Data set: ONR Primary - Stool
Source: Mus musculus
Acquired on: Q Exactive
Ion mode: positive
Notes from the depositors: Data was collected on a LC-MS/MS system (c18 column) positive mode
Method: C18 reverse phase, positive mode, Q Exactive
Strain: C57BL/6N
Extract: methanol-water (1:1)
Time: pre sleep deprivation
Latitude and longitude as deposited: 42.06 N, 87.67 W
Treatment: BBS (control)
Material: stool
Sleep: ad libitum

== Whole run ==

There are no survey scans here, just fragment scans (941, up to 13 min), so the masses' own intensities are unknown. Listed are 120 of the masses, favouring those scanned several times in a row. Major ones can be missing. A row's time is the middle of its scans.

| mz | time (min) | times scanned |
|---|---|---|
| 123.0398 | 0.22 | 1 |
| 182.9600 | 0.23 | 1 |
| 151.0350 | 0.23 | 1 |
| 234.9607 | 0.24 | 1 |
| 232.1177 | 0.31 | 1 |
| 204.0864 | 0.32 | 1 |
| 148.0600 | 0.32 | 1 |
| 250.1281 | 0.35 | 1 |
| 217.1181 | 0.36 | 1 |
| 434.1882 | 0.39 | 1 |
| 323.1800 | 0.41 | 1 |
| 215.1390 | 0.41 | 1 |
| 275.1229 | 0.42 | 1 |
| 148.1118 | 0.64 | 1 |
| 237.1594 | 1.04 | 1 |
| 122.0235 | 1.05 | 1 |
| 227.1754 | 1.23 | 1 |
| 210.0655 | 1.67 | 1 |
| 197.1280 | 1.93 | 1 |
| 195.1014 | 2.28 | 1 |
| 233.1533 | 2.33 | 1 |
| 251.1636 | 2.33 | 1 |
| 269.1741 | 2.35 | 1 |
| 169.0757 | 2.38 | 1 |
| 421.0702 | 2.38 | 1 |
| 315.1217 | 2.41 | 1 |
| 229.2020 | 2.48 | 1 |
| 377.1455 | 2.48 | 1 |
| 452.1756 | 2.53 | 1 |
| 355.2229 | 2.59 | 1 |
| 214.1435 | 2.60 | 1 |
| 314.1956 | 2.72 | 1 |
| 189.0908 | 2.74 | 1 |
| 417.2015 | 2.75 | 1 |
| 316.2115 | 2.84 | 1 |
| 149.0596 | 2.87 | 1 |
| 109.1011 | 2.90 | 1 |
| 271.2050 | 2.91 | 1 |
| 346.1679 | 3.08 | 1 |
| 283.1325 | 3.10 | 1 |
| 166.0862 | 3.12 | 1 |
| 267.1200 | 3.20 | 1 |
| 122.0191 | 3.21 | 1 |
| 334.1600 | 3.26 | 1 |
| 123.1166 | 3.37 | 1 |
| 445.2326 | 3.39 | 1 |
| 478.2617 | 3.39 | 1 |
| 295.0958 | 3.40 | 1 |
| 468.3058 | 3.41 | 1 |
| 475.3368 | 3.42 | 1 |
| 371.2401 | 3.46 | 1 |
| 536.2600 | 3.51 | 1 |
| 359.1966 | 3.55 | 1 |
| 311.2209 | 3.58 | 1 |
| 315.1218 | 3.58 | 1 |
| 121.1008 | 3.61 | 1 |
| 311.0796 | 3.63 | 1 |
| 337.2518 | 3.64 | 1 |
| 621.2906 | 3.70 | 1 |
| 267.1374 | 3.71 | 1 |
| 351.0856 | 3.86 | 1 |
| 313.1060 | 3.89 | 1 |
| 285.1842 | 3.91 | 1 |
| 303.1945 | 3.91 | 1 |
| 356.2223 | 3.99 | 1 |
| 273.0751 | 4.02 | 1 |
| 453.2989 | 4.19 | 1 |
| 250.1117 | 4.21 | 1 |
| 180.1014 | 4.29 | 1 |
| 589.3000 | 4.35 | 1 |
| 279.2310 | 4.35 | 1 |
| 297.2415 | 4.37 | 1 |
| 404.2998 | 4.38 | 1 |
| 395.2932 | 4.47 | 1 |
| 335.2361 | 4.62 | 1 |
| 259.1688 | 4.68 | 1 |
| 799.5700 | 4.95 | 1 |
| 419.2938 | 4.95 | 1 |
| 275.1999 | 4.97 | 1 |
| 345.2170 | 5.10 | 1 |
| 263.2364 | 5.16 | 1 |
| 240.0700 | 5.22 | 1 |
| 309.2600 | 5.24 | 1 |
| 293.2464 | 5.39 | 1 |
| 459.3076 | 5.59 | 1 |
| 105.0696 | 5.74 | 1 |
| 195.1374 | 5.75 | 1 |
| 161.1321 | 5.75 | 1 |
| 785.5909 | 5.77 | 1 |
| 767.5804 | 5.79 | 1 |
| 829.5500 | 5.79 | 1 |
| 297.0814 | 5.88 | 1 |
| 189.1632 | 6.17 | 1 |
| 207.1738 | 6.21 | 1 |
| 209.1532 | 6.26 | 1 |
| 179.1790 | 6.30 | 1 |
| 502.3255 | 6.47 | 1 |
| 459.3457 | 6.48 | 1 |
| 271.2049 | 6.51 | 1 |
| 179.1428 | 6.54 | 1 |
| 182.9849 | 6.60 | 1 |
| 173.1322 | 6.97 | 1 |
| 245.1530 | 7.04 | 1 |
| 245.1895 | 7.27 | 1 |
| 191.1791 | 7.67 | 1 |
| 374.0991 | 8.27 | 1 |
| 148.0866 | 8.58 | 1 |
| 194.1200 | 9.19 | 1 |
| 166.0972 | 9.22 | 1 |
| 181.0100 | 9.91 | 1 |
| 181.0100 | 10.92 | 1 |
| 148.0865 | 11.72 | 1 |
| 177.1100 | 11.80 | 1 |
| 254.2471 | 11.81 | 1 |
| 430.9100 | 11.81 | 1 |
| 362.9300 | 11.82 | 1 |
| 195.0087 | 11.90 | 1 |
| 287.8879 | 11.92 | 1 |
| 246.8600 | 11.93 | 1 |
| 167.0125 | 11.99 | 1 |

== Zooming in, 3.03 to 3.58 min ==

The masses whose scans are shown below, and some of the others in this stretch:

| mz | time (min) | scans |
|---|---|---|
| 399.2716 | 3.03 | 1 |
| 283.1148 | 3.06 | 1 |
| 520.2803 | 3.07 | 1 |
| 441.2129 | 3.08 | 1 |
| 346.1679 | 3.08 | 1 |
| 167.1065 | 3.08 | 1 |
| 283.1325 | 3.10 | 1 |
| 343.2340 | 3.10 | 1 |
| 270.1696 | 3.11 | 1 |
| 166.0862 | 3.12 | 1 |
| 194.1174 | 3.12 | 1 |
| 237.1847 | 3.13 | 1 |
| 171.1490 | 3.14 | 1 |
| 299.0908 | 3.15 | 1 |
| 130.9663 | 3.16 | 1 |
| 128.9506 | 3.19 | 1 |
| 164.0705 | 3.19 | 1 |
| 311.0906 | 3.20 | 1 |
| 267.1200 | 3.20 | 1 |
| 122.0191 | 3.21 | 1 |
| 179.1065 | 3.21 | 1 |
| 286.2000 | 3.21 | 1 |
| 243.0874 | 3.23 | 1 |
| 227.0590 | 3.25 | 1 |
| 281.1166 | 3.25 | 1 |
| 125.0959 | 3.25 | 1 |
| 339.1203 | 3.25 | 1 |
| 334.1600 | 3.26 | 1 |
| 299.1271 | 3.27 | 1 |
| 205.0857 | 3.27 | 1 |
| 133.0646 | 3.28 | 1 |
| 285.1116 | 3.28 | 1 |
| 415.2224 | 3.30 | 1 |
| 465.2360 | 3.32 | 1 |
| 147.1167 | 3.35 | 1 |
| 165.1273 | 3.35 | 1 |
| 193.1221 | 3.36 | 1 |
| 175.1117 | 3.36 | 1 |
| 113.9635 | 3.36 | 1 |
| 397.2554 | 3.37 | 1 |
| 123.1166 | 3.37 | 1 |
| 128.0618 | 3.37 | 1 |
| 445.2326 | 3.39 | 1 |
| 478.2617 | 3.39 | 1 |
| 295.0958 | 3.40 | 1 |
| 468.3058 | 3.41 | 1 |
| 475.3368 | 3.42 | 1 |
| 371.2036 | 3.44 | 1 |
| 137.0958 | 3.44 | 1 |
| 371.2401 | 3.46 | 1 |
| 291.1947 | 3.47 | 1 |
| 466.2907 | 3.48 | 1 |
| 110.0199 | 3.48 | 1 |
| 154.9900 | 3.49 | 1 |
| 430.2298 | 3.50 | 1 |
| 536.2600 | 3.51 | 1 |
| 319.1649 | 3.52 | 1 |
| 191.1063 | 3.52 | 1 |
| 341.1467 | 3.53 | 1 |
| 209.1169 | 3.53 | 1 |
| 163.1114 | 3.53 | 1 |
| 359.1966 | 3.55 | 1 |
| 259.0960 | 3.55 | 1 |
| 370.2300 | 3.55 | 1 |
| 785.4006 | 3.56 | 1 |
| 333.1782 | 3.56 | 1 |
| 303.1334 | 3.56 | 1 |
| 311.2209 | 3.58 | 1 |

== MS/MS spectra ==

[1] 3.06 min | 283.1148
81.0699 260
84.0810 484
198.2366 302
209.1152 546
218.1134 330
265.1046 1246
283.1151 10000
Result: Losses from the precursor: H2O to 265.1046, C2H2O3 to 209.1152. Low-mass fragments fit 81.0699 C6H9+. No formula scored well. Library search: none.

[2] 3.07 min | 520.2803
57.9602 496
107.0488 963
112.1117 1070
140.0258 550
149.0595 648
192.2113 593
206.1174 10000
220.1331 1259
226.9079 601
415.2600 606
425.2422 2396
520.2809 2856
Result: Tentative composition C30H38N3O5+. A better scan would help confirm this.
Peak formulas, by exact mass: 520.2809 C30H38N3O5+ (precursor); 425.2422 C25H33N2O4+ (C5H5NO lost); 415.2600 C24H35N2O4+; 220.1331 C13H18NO2+; 206.1174 C12H16NO2+; 149.0595 C9H9O2+; 112.1117 C7H14N+; 107.0488 C7H7O+

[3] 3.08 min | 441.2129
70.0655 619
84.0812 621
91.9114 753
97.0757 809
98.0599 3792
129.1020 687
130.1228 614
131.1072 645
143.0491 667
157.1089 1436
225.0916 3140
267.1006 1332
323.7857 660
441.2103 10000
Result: Tentative composition C23H29N4O5+. A better scan would help confirm this.
Peak formulas, by exact mass: 441.2103 C23H29N4O5+ (precursor); 267.1006 C17H15O3+; 225.0916 C15H13O2+; 157.1089 C6H13N4O+; 143.0491 C10H7O+; 131.1072 C7H15O2+; 130.1228 C7H16NO+; 129.1020 C6H13N2O+; 98.0599 C5H8NO+; 97.0757 C5H9N2+; 84.0812 C5H10N+; 70.0655 C4H8N+

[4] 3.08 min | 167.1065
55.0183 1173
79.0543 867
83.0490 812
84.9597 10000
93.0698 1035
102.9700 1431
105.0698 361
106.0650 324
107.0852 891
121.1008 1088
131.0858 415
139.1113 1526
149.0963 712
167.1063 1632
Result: Composition C10H15O2+; not identified further. Much of the strong signal is not assigned to this ion.

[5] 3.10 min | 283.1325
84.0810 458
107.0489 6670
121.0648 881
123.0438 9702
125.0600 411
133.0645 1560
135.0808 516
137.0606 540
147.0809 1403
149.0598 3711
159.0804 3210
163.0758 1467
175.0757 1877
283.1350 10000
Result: Ranked ion formulas (unconfirmed): C18H19O3+, score 0.88. Under C18H19O3+: assigned ions: 175.0757 C11H11O2+, 163.0758 C10H11O2+, 159.0804 C11H11O+, 149.0598 C9H9O2+, 147.0809 C10H11O+, 135.0808 C9H11O+, 133.0645 C9H9O+, 125.0600 C7H9O2+, 123.0438 C7H7O2+, 121.0648 C8H9O+, 107.0489 C7H7O+. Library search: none.

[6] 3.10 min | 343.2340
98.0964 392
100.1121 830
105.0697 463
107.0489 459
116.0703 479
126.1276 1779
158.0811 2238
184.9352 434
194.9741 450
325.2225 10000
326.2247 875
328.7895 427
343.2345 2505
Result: Losses from the precursor: H2O to 325.2225. Ranked ion formulas (unconfirmed): C16H31N4O4+, score 0.69. Top candidate: [M+H]+ of C16H30N4O4. Under C16H31N4O4+: assigned ions: 325.2225 C16H29N4O3+, 158.0811 C7H12NO3+, 126.1276 C8H16N+, 116.0703 C5H10NO2+, 107.0489 C7H7O+, 105.0697 C8H9+, 100.1121 C6H14N+. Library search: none.

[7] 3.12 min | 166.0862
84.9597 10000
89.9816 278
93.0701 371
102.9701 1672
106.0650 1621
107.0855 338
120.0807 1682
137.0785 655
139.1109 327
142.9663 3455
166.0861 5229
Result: Composition C9H12NO2+; not identified further. Much of the strong signal is not assigned to this ion.

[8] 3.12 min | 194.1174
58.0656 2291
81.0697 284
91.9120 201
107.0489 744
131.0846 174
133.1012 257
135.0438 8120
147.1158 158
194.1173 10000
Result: [M]+ of C11H16NO2; a weak lead is (4-carboxyphenyl)methyl-trimethylazanium, C[N+](C)(C)Cc1ccc(C(=O)O)cc1 or something close to it.
Peak formulas, by exact mass: 194.1173 C11H16NO2+ (precursor); 135.0438 C8H7O2+ (C3H9N lost); 107.0489 C7H7O+ (C4H9NO lost); 58.0656 C3H8N+
Candidates for C11H16NO2 [M]+, with the chance of each: (4-carboxyphenyl)methyl-trimethylazanium, C[N+](C)(C)Cc1ccc(C(=O)O)cc1, p=50%; (3-carboxyphenyl)methyl-trimethylazanium, C[N+](C)(C)Cc1cccc(C(=O)O)c1, p=6%; none of these, p=44%

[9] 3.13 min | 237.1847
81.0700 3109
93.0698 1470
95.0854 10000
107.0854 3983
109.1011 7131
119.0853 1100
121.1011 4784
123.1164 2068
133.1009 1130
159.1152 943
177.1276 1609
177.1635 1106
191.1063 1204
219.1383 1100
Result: Likely formula C15H24O2 ([M+H]+, ion C15H25O2+).
Peak formulas, by exact mass: 177.1635 C13H21+ (C2H4O2 lost); 177.1276 C12H17O+ (C3H8O lost); 133.1009 C10H13+; 123.1164 C9H15+; 121.1011 C9H13+; 119.0853 C9H11+; 109.1011 C8H13+; 107.0854 C8H11+; 95.0854 C7H11+; 93.0698 C7H9+; 81.0700 C6H9+

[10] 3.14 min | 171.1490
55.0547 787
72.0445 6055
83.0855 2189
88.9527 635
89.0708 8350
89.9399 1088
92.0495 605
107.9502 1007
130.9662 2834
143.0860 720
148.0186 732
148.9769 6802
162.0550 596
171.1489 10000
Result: Tentatively 3-Cyclohexyl-1,1-dimethylurea, CN(C)C(=O)NC1CCCCC1 (C9H18N2O, [M+H]+).
Peak formulas, by exact mass: 171.1489 C9H19N2O+ (precursor); 92.0495 C6H6N+; 89.0708 C3H9N2O+ (C6H10 lost); 83.0855 C6H11+ (C3H8N2O lost); 72.0445 C3H6NO+ (C6H13N lost); 55.0547 C4H7+
Candidates for C9H18N2O [M+H]+, with the chance of each: 3-Cyclohexyl-1,1-dimethylurea, CN(C)C(=O)NC1CCCCC1, p=58%; none of these, p=42%

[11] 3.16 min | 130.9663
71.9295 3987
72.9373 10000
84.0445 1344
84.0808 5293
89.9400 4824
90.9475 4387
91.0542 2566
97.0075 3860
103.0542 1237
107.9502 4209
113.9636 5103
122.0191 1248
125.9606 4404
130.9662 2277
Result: Probably not a sample metabolite as such: iron adduct ion, FeC2H5NO2+.

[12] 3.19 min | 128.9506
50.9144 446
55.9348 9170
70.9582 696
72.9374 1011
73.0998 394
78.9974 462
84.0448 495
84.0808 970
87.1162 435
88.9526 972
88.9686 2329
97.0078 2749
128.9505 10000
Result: Reads as inorganic or metal-containing ion.

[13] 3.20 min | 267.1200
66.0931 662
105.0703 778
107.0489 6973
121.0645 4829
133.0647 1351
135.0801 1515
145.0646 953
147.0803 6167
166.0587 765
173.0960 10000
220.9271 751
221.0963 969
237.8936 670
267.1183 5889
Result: Low-mass fragments fit 105.0703 C8H9+. Ranked ion formulas (unconfirmed): C12H20NaO5+, score 0.21. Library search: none.

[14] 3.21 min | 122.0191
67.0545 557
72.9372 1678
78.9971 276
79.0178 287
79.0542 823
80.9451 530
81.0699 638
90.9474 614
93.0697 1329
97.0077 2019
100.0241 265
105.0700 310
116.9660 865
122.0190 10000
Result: No formula scored well. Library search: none.

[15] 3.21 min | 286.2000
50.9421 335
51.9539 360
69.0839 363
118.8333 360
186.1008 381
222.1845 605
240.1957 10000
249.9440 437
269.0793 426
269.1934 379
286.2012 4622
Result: Tentative composition C15H28NO4+.
Peak formulas, by exact mass: 286.2012 C15H28NO4+ (precursor); 240.1957 C14H26NO2+ (CH2O2 lost); 222.1845 C14H24NO+ (CH2O2 + H2O lost)

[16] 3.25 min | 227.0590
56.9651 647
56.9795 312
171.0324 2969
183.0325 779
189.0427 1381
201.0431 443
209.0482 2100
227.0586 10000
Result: Reads as metal adduct ion.

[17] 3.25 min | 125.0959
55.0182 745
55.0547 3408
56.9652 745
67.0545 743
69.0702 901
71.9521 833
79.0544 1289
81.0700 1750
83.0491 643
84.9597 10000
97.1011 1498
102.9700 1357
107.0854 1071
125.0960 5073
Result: Likely formula C8H12O ([M+H]+, ion C8H13O+).

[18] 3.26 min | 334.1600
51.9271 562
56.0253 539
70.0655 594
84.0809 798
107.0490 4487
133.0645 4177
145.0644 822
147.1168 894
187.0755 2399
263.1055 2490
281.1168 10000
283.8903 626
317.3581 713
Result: Tentative composition C16H25NNaO5+. This ion alone may not settle the call.

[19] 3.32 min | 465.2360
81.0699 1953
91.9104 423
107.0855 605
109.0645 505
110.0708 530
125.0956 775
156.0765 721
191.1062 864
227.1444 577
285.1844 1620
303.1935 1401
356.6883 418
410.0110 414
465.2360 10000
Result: Tentative composition C25H34N2NaO5+. This ion alone may not settle the call.
Peak formulas, by exact mass: 465.2360 C25H34N2NaO5+ (precursor); 303.1935 C17H28NaO3+; 285.1844 C19H25O2+; 191.1062 C12H15O2+; 125.0956 C8H13O+; 109.0645 C7H9O+; 107.0855 C8H11+; 81.0699 C6H9+

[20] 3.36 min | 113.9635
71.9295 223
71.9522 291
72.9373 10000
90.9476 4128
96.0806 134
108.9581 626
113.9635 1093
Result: Probably not a sample metabolite as such: iron adduct ion, FeC2H4NO+.

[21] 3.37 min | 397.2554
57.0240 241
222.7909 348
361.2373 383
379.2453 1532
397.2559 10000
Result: Tentative composition C20H38NaO6+. Likely class: Prenol lipids.
Peak formulas, by exact mass: 397.2559 C20H38NaO6+ (precursor); 379.2453 C20H36NaO5+ (H2O lost)

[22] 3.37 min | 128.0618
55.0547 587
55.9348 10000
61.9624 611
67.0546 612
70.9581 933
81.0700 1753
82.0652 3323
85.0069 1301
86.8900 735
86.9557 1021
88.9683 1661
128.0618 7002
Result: Low-mass fragments fit 67.0546 C5H7+. No formula scored well. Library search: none.

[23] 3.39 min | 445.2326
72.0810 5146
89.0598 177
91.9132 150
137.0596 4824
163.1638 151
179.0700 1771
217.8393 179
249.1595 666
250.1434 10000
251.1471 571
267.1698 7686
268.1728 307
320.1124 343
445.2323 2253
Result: Tentatively JBIR-94, COc1cc(CCC(=O)NCCCCNC(=O)CCc2ccc(O)c(OC)c2)ccc1O (C24H32N2O6, [M+H]+). Likely class: Phenols.
Peak formulas, by exact mass: 445.2323 C24H33N2O6+ (precursor); 267.1698 C14H23N2O3+; 250.1434 C14H20NO3+; 249.1595 C14H21N2O2+; 179.0700 C10H11O3+; 137.0596 C8H9O2+; 72.0810 C4H10N+
Candidates for C24H32N2O6 [M+H]+, with the chance of each: JBIR-94, COc1cc(CCC(=O)NCCCCNC(=O)CCc2ccc(O)c(OC)c2)ccc1O, p=70%; none of these, p=30%

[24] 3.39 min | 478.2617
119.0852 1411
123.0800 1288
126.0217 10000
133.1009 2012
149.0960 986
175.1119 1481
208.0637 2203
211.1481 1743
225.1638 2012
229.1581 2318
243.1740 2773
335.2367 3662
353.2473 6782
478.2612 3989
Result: Likely formula C26H43NO7S ([M+H-2H2O]+, ion C26H40NO5S+). Likely class: Steroids and steroid derivatives.
Peak formulas, by exact mass: 478.2612 C26H40NO5S+ (precursor); 353.2473 C24H33O2+; 335.2367 C24H31O+; 243.1740 C17H23O+; 229.1581 C16H21O+; 225.1638 C17H21+; 211.1481 C16H19+; 208.0637 C7H14NO4S+; 175.1119 C12H15O+; 149.0960 C10H13O+; 133.1009 C10H13+; 126.0217 C2H8NO3S+; 123.0800 C8H11O+; 119.0852 C9H11+
Candidates, with the chance of each: CC(CCC(=O)NCCS(=O)(=O)O)C1CCC2C3C=CC4CC(=O)CCC4(C)C3CC(O)C12C as [M+H-H2O]+ (in silico), p=7%; CC(CCC(=O)NCCS(=O)(=O)O)C1CCC2=C3CCC4CC(=O)CCC4(C)C3C=CC21C as [M+H]+ (in silico), p=4%; none of these, p=89%

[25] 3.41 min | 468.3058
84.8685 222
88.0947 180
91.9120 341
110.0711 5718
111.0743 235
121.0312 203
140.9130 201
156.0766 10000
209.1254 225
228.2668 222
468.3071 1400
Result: Tentative composition C24H42N3O6+.
Peak formulas, by exact mass: 468.3071 C24H42N3O6+ (precursor); 156.0766 C6H10N3O2+; 110.0711 C5H8N3+
Candidates for C24H41N3O6 [M+H]+, with the chance of each: CCCCCCCCC1OOC(CCCCCCCC(=O)NC(Cc2cnc[nH]2)C(=O)O)O1 (in silico), p=11%; none of these, p=89%

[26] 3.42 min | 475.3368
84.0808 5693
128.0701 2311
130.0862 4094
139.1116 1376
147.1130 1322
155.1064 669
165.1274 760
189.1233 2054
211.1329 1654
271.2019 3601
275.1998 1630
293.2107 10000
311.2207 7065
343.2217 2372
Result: Tentative composition C24H47N2O7+.
Peak formulas, by exact mass: 343.2217 C17H31N2O5+; 311.2207 C18H31O4+; 271.2019 C14H27N2O3+; 211.1329 C12H19O3+; 189.1233 C8H17N2O3+; 165.1274 C11H17O+; 155.1064 C9H15O2+; 147.1130 C6H15N2O2+; 139.1116 C9H15O+; 130.0862 C6H12NO2+; 128.0701 C6H10NO2+; 84.0808 C5H10N+

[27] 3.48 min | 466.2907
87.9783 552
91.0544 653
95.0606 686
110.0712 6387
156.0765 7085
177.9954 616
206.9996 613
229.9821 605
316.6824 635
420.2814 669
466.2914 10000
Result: Tentative composition C24H40N3O6+.
Peak formulas, by exact mass: 466.2914 C24H40N3O6+ (precursor); 156.0765 C6H10N3O2+; 110.0712 C5H8N3+; 95.0606 C5H7N2+; 91.0544 C7H7+

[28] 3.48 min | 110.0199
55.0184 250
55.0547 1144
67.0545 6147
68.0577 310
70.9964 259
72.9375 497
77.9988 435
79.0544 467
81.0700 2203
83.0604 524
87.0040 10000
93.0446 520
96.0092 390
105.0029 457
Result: No formula scored well. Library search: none.

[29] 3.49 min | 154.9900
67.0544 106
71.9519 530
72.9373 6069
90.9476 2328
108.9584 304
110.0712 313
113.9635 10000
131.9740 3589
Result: Reads as inorganic or metal-containing ion.

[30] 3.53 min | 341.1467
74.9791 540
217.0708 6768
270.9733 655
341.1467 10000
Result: Tentative composition C17H22N2NaO4+.
Peak formulas, by exact mass: 341.1467 C17H22N2NaO4+ (precursor); 217.0708 C10H12NNaO3+•

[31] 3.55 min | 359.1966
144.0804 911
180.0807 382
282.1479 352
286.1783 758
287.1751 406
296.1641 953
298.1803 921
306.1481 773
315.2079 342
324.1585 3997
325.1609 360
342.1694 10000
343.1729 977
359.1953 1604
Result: Likely formula C20H26N2O4 ([M+H]+, ion C20H27N2O4+).
Peak formulas, by exact mass: 359.1953 C20H27N2O4+ (precursor); 342.1694 C20H24NO4+ (NH3 lost); 324.1585 C20H22NO3+ (H2O + NH3 lost); 306.1481 C20H20NO2+ (2 H2O + NH3 lost); 298.1803 C19H24NO2+ (CH3NO2 lost); 296.1641 C19H22NO2+ (CH5NO2 lost); 287.1751 C17H23N2O2+ (C3H4O2 lost); 144.0804 C10H10N+
Candidates for C20H26N2O4 [M+H]+, with the chance of each: O=C(O)CCCCCCCC1NC(C(=O)O)Cc2c1[nH]c1ccccc21 (in silico), p=17%; none of these, p=83%

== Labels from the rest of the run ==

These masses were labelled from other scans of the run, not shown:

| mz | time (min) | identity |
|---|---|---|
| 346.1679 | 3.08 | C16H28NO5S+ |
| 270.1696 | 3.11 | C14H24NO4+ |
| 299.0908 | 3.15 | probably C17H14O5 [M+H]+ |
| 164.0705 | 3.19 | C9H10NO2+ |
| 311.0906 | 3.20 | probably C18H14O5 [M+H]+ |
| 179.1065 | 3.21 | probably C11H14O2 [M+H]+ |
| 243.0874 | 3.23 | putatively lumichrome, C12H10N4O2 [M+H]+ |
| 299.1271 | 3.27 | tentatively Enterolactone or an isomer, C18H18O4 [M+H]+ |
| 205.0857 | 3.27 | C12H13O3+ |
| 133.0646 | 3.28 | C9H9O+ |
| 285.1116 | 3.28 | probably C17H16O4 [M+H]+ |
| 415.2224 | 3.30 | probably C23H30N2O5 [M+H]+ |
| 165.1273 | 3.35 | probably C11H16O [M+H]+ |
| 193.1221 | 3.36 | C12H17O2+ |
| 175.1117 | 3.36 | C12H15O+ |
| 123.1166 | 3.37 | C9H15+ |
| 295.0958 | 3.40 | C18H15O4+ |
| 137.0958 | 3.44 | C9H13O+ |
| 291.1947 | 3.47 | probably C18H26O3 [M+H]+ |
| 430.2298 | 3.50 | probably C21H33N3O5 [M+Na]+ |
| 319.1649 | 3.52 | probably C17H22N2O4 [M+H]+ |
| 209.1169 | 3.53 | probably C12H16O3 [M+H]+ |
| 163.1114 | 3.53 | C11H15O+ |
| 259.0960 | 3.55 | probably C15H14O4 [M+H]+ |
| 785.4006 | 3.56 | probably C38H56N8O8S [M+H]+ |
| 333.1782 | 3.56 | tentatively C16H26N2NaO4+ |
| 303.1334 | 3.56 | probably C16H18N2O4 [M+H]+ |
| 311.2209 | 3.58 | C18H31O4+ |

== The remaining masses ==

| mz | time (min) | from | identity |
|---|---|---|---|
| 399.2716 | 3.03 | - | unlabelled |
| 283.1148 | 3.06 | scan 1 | unlabelled |
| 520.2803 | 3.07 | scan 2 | tentatively C30H38N3O5+ |
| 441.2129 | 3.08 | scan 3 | tentatively C23H29N4O5+ |
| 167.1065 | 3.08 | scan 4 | probably C10H15O2+ (the spectrum may be mixed) |
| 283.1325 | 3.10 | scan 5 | unlabelled |
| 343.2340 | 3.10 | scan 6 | unlabelled |
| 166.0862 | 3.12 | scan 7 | probably C9H12NO2+ (the spectrum may be mixed) |
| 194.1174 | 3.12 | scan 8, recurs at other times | tentatively (4-carboxyphenyl)methyl-trimethylazanium or an isomer, C11H16NO2 [M]+, usually a lab contaminant (perhaps background, or a peak's tail) |
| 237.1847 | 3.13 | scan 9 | probably C15H24O2 [M+H]+ |
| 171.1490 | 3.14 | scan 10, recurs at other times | tentatively 3-Cyclohexyl-1,1-dimethylurea, C9H18N2O [M+H]+ (perhaps background, or a peak's tail) |
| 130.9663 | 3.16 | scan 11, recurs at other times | probably an iron adduct ion (perhaps background, or a peak's tail) |
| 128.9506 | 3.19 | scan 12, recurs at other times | probably an inorganic or metal-containing ion (perhaps background, or a peak's tail) |
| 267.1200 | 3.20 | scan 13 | unlabelled |
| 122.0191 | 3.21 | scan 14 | unlabelled |
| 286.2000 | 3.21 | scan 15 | tentatively C15H28NO4+ |
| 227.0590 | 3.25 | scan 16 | probably a metal adduct ion |
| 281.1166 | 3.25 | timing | probably [M+H-H2O]+ of the molecule that gives 299.1271 (tentatively Enterolactone or an isomer) |
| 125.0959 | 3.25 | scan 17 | probably C8H12O [M+H]+ |
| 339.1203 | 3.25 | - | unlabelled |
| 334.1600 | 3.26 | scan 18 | tentatively C16H25NNaO5+ |
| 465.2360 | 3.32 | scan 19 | tentatively C25H34N2NaO5+ |
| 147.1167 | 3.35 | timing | probably [M+H-H2O]+ of the molecule that gives 165.1273 (C11H16O) |
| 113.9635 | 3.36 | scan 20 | probably an iron adduct ion |
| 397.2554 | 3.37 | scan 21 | tentatively C20H38NaO6+ |
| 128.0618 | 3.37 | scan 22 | unlabelled |
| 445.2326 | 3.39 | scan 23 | tentatively JBIR-94, C24H32N2O6 [M+H]+ |
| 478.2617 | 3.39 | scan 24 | probably C26H43NO7S [M+H-2H2O]+ |
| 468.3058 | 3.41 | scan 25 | tentatively C24H42N3O6+ |
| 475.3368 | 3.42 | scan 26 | tentatively C24H47N2O7+ |
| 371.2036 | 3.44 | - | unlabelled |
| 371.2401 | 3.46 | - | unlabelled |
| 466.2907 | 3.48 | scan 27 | tentatively C24H40N3O6+ |
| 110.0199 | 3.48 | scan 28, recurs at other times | unlabelled (perhaps background, or a peak's tail) |
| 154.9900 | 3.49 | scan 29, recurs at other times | probably an inorganic or metal-containing ion (perhaps background, or a peak's tail) |
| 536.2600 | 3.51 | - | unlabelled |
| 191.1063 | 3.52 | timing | probably [M+H-H2O]+ of the molecule that gives 209.1169 (C12H16O3) |
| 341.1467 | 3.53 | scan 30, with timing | probably [M+Na]+ of the molecule that gives 319.1649 (C17H22N2O4) |
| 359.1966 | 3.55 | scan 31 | probably C20H26N2O4 [M+H]+ |
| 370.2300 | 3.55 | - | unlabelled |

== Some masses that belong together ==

- At 3.27 min, 2 masses probably come from one molecule, tentatively Enterolactone or an isomer (C18H18O4): 299.1271 [M+H]+ and 281.1166 [M+H-H2O]+.
- At 3.35 min, 2 masses probably come from one molecule, C11H16O: 165.1273 [M+H]+ and 147.1167 [M+H-H2O]+.
- At 3.52 min, 2 masses probably come from one molecule, C17H22N2O4: 319.1649 [M+H]+ and 341.1467 [M+Na]+.
- At 3.53 min, 2 masses probably come from one molecule, C12H16O3: 209.1169 [M+H]+ and 191.1063 [M+H-H2O]+.